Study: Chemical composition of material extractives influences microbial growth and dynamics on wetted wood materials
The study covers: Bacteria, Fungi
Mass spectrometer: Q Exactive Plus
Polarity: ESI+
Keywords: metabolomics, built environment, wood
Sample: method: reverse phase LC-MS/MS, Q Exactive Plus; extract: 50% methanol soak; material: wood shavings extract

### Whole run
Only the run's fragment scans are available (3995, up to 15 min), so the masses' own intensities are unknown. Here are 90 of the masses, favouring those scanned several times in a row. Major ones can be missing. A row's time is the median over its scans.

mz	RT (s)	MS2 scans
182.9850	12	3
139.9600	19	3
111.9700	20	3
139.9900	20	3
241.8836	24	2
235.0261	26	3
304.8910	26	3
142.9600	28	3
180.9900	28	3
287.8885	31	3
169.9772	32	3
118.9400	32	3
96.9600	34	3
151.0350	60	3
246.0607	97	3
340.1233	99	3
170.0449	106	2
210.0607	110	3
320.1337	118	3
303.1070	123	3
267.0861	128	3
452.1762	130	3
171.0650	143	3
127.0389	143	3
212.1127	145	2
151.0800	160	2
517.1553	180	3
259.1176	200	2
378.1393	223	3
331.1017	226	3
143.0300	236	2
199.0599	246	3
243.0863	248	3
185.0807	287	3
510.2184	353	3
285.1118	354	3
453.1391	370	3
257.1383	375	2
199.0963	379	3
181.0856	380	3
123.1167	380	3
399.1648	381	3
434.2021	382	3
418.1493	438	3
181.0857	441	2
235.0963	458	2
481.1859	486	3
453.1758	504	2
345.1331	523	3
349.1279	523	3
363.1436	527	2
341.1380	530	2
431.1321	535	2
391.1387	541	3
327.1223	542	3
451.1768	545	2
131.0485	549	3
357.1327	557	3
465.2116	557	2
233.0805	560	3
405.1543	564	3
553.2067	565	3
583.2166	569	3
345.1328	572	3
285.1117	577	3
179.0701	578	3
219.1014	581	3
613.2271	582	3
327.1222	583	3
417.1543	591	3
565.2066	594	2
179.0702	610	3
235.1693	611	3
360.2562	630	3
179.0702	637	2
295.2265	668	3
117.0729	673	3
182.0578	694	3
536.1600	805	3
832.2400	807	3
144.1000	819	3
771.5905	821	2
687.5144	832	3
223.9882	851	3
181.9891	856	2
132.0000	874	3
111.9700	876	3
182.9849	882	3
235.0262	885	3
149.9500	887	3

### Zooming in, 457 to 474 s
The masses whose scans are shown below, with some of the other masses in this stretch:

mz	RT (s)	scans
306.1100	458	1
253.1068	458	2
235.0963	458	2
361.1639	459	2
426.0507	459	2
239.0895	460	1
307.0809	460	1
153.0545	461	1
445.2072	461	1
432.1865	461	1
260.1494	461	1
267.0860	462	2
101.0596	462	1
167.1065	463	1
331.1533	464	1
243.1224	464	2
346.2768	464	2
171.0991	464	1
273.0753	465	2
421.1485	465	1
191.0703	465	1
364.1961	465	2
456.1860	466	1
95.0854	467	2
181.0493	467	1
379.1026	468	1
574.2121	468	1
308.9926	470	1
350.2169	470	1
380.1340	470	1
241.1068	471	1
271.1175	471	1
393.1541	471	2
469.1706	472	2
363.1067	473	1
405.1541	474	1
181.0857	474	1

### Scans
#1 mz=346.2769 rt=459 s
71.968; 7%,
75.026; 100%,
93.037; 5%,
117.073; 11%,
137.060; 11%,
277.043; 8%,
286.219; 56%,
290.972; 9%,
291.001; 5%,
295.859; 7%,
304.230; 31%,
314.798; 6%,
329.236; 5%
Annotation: Losses from the precursor: C3H6 to 304.230. Tentative formulas, best first: C19H40NO2S+ 0.21.

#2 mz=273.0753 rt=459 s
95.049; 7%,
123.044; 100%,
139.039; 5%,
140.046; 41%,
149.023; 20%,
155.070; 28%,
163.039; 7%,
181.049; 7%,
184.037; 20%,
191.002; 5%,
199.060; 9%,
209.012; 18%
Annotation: The ion is C15H13O5+.
Fragment ions:
- 95.049 C6H7O+
- 123.044 C7H7O2+
- 139.039 C7H7O3+
- 140.046 C7H8O3+•
- 149.023 C8H5O3+
- 163.039 C9H7O3+
- 181.049 C9H9O4+
- 184.037 C8H8O5+•
Ranked candidates:
- epicatechin, Oc1cc(O)c2c(c1)OC(c1ccc(O)c(O)c1)C(O)C2 as [M+H-H2O]+, p=11%
- Oc1ccc2c(c1)OCC1c3c(O)cc(O)cc3OC21 as [M+H]+ (in silico), p=5%
- not listed, p=84%

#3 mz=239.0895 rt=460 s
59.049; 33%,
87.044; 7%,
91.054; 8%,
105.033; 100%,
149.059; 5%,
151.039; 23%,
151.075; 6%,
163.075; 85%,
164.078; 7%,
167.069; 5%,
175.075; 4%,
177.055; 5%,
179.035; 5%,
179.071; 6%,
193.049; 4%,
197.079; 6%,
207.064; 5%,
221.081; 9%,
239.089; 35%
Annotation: [M+Na]+ of C10H16O5; best candidate, uncertain: Lactone G (AA-DEG), O=C1CCCCC(=O)OCCOCCO1. This ion alone may not settle the call.
Fragment ions:
- 59.049 C3H7O+
- 87.044 C4H7O2+
- 91.054 C7H7+
- 105.033 C7H5O+
- 149.059 C9H9O2+
- 151.039 C8H7O3+
- 151.075 C9H11O2+
- 163.075 C10H11O2+
- 167.069 C9H11O3+
- 197.079 C8H14NaO4+
- 239.089 C10H16NaO5+ (precursor)

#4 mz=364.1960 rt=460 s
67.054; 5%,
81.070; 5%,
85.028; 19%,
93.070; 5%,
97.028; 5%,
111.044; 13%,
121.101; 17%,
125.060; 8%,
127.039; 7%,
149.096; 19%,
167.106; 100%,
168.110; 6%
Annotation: Likely formula C16H26O8 ([M+NH4]+, ion C16H30NO8+).
Fragment ions:
- 67.054 C5H7+
- 81.070 C6H9+
- 85.028 C4H5O2+
- 93.070 C7H9+
- 97.028 C5H5O2+
- 111.044 C6H7O2+
- 121.101 C9H13+
- 125.060 C7H9O2+
- 127.039 C6H7O3+
- 149.096 C10H13O+
- 167.106 C10H15O2+

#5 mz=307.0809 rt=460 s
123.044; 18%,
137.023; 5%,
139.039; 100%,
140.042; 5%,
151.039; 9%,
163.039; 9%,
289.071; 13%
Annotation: Likely formula C15H14O7 ([M+H]+, ion C15H15O7+).
Fragment ions:
- 123.044 C7H7O2+
- 137.023 C7H5O3+
- 139.039 C7H7O3+
- 151.039 C8H7O3+
- 163.039 C9H7O3+
- 289.071 C15H13O6+
Ranked candidates for C15H14O7 [M+H]+:
- 2-(3,4-dihydroxyphenyl)-2,4-dihydrochromene-3,3,5,7-tetrol, Oc1cc(O)c2c(c1)OC(c1ccc(O)c(O)c1)C(O)(O)C2, p=7%
- Epigallocatechin, Oc1cc(O)c2c(c1)OC(c1cc(O)c(O)c(O)c1)C(O)C2, p=6%
- not listed, p=87%

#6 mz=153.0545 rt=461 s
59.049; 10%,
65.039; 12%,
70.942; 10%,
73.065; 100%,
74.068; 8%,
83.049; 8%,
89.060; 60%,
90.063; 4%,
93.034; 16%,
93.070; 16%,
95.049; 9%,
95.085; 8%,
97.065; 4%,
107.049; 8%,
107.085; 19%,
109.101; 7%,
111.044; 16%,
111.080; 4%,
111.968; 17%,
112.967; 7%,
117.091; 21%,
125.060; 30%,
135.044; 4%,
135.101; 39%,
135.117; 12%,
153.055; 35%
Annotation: The ion is C8H9O3+.

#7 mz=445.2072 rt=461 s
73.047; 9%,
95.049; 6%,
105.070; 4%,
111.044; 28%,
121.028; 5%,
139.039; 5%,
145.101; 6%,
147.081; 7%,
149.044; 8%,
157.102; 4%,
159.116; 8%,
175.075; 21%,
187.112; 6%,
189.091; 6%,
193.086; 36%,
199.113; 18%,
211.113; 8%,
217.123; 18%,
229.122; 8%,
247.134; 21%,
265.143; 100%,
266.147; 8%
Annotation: [M+H]+ of C21H32O10; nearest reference CC(C=CC1(O)C2(C)COC1(C)CC(OC1OC(CO)C(O)C(O)C1O)C2)=CC(=O)O, or a close isomer. Class: Lipids and lipid-like molecules > Prenol lipids.
Fragment ions:
- 95.049 C6H7O+
- 105.070 C8H9+
- 111.044 C6H7O2+
- 145.101 C11H13+
- 147.081 C10H11O+
- 159.116 C12H15+
- 175.075 C11H11O2+
- 187.112 C13H15O+
- 189.091 C12H13O2+
- 193.086 C11H13O3+
- 199.113 C14H15O+
- 217.123 C14H17O2+
- 229.122 C15H17O2+
- 247.134 C15H19O3+
- 265.143 C15H21O4+

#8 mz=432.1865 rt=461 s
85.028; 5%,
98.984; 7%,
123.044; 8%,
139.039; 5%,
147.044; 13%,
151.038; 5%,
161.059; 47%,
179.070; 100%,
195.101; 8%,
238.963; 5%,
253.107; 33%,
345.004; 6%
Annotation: Likely formula C19H26O10 ([M+NH4]+, ion C19H30NO10+). Class: Organooxygen compounds.
Fragment ions:
- 85.028 C4H5O2+
- 123.044 C7H7O2+
- 139.039 C7H7O3+
- 147.044 C9H7O2+
- 151.038 C8H7O3+
- 161.059 C10H9O2+
- 179.070 C10H11O3+
- 195.101 C11H15O3+
- 253.107 C13H17O5+

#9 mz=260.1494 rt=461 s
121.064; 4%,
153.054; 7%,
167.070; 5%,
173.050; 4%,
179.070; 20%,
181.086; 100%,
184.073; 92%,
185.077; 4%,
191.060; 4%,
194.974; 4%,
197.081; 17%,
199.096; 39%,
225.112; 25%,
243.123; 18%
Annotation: Losses from the precursor: NH3 to 243.123, H2O + NH3 to 225.112.

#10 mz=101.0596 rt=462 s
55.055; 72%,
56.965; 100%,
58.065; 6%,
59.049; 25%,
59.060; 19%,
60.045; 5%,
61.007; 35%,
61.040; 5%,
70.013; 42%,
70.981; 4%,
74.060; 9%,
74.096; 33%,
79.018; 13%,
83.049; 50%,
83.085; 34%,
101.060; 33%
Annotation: The ion is C5H9O2+. Possibly formed in the source.

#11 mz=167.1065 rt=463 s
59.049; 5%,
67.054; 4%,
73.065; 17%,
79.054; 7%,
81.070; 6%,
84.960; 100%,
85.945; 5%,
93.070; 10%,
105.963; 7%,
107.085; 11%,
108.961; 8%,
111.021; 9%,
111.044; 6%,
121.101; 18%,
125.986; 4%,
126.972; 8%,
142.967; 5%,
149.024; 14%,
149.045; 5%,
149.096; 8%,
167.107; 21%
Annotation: Likely formula C10H14O2 ([M+H]+, ion C10H15O2+). Some main peaks are unassigned, so the spectrum may be mixed.

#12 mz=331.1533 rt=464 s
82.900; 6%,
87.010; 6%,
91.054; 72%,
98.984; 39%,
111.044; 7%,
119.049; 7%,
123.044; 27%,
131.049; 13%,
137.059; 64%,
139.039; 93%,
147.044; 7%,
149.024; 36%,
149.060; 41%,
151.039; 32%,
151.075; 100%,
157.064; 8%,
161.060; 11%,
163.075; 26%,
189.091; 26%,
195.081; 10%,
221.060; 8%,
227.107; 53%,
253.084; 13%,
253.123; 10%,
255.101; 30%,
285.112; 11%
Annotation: Likely formula C19H22O5 ([M+H]+, ion C19H23O5+).
Fragment ions:
- 91.054 C7H7+
- 111.044 C6H7O2+
- 119.049 C8H7O+
- 123.044 C7H7O2+
- 131.049 C9H7O+
- 137.059 C8H9O2+
- 139.039 C7H7O3+
- 147.044 C9H7O2+
- 149.024 C8H5O3+
- 149.060 C9H9O2+
- 151.039 C8H7O3+
- 151.075 C9H11O2+
- 157.064 C11H9O+
- 161.060 C10H9O2+
- 163.075 C10H11O2+
- 189.091 C12H13O2+
- 195.081 C14H11O+
- 227.107 C15H15O2+
- 253.084 C16H13O3+
- 253.123 C17H17O2+
- 255.101 C16H15O3+
- 285.112 C17H17O4+

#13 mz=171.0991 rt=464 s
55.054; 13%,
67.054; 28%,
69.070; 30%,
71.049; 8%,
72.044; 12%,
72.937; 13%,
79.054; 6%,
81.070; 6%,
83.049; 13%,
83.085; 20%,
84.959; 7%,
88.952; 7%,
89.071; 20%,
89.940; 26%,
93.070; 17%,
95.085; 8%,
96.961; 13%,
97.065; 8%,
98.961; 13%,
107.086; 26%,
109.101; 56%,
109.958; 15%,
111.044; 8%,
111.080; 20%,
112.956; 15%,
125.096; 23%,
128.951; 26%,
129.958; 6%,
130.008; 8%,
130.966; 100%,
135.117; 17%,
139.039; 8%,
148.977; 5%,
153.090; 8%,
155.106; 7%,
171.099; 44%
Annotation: No annotation.

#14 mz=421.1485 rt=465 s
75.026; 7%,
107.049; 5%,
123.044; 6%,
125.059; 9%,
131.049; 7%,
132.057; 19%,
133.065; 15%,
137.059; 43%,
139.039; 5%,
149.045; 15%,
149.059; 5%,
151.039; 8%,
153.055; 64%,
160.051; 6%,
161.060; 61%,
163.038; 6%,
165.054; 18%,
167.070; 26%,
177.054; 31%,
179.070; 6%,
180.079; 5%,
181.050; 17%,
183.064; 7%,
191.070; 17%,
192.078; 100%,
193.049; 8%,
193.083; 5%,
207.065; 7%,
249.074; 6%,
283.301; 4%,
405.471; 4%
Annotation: The ion is C21H25O9+.
Fragment ions:
- 107.049 C7H7O+
- 123.044 C7H7O2+
- 125.059 C7H9O2+
- 131.049 C9H7O+
- 132.057 C9H8O+•
- 133.065 C9H9O+
- 137.059 C8H9O2+
- 139.039 C7H7O3+
- 149.045 C5H9O5+
- 149.059 C9H9O2+
- 151.039 C8H7O3+
- 153.055 C8H9O3+
- 161.060 C10H9O2+
- 163.038 C9H7O3+
- 165.054 C9H9O3+
- 167.070 C9H11O3+
- 177.054 C10H9O3+
- 179.070 C10H11O3+
- 181.050 C9H9O4+
- 191.070 C11H11O3+
- 192.078 C11H12O3+•
- 193.049 C10H9O4+
- 207.065 C11H11O4+
- 249.074 C13H13O5+

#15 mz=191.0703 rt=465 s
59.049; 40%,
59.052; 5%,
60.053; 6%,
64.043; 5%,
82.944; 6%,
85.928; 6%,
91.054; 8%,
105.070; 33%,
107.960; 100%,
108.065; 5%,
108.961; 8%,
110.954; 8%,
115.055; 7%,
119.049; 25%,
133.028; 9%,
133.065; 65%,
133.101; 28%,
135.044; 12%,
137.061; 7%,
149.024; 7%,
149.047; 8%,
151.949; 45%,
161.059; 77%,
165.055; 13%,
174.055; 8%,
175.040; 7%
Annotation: The ion is C11H11O3+.
Fragment ions:
- 59.049 C3H7O+
- 91.054 C7H7+
- 105.070 C8H9+
- 115.055 C9H7+
- 119.049 C8H7O+
- 133.028 C8H5O2+
- 133.065 C9H9O+
- 135.044 C8H7O2+
- 161.059 C10H9O2+
- 165.055 C9H9O3+

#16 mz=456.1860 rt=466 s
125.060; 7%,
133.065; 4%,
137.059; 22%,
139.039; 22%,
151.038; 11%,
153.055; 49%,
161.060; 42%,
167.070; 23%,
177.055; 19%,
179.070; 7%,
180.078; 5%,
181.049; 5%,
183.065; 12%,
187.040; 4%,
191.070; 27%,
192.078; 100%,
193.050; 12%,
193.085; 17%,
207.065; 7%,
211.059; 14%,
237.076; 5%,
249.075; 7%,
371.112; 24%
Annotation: Likely formula C21H26O10 ([M+NH4]+, ion C21H30NO10+).
Fragment ions:
- 125.060 C7H9O2+
- 133.065 C9H9O+
- 137.059 C8H9O2+
- 139.039 C7H7O3+
- 151.038 C8H7O3+
- 153.055 C8H9O3+
- 161.060 C10H9O2+
- 167.070 C9H11O3+
- 177.055 C10H9O3+
- 179.070 C10H11O3+
- 181.049 C9H9O4+
- 183.065 C9H11O4+
- 187.040 C11H7O3+
- 191.070 C11H11O3+
- 192.078 C11H12O3+•
- 193.050 C10H9O4+
- 193.085 C11H13O3+
- 207.065 C11H11O4+
- 211.059 C10H11O5+
- 237.076 C12H13O5+
- 249.075 C13H13O5+
- 371.112 C20H19O7+

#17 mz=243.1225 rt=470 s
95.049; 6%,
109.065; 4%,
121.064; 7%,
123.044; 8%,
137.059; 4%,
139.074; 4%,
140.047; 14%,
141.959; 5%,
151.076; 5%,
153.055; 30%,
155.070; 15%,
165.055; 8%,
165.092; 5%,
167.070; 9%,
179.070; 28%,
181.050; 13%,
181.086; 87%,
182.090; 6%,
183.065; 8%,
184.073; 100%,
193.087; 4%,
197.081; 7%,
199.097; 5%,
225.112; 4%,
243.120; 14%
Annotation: Formula only (level 4): C12H18O5, [M+H]+.
Fragment ions:
- 95.049 C6H7O+
- 109.065 C7H9O+
- 121.064 C8H9O+
- 123.044 C7H7O2+
- 137.059 C8H9O2+
- 139.074 C8H11O2+
- 140.047 C7H8O3+•
- 151.076 C9H11O2+
- 153.055 C8H9O3+
- 155.070 C8H11O3+
- 165.055 C9H9O3+
- 167.070 C9H11O3+
- 179.070 C10H11O3+
- 181.050 C9H9O4+
- 181.086 C10H13O3+
- 183.065 C9H11O4+
- 197.081 C10H13O4+
- 199.097 C10H15O4+
- 225.112 C12H17O4+
- 243.120 C12H19O5+ (precursor)

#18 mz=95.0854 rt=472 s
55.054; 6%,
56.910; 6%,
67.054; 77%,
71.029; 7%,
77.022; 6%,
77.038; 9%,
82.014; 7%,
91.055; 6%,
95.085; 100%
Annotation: The ion is C7H11+.
Fragment ions:
- 55.054 C4H7+
- 67.054 C5H7+
- 95.085 C7H11+ (precursor)

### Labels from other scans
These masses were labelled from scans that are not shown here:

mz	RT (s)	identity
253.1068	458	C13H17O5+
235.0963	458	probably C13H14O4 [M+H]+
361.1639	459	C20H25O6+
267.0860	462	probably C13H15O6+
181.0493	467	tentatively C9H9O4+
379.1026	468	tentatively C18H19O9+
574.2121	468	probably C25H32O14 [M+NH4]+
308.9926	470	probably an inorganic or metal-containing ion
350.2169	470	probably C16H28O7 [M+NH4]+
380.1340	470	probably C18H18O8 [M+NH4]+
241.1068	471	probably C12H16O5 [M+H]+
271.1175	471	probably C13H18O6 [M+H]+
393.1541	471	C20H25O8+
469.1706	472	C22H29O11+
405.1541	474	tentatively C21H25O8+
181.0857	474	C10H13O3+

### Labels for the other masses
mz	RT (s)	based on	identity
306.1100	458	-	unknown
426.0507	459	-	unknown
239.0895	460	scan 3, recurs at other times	tentatively Lactone G (AA-DEG), C10H16O5 [M+Na]+, usually a lab contaminant (perhaps background, or a peak's tail)
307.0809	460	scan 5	probably C15H14O7 [M+H]+
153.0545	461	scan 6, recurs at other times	probably C8H9O3+ (perhaps background, or a peak's tail)
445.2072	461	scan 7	tentatively CC(C=CC1(O)C2(C)COC1(C)CC(OC1OC(CO)C(O)C(O)C1O)C2)=CC(=O)O or an isomer, C21H32O10 [M+H]+
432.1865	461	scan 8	probably C19H26O10 [M+NH4]+
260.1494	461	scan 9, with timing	probably [M+NH4]+ of the molecule that gives 243.1224 (C12H18O5)
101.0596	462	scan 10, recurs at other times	probably C5H9O2+ (perhaps background, or a peak's tail)
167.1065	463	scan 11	probably C10H14O2 [M+H]+ (the spectrum may be mixed)
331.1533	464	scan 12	probably C19H22O5 [M+H]+
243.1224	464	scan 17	probably C12H18O5 [M+H]+
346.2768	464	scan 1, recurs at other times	unknown (perhaps background, or a peak's tail)
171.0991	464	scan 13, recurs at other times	unknown (perhaps background, or a peak's tail)
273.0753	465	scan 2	C15H13O5+
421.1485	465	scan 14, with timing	probably [M+H-H2O]+ of the molecule that gives 456.1860 (C21H26O10)
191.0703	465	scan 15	C11H11O3+
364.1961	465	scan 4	probably C16H26O8 [M+NH4]+
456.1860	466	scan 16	probably C21H26O10 [M+NH4]+
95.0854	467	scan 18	C7H11+
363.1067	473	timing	probably [M+H]+ of the molecule that gives 380.1340 (C18H18O8)

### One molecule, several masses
- At 464 s, 2 masses probably come from one molecule, C12H18O5: 243.1224 [M+H]+ and 260.1494 [M+NH4]+.
- At 466 s, 2 masses probably come from one molecule, C21H26O10: 456.1860 [M+NH4]+ and 421.1485 [M+H-H2O]+.
- At 470 s, 2 masses probably come from one molecule, C18H18O8: 380.1340 [M+NH4]+ and 363.1067 [M+H]+.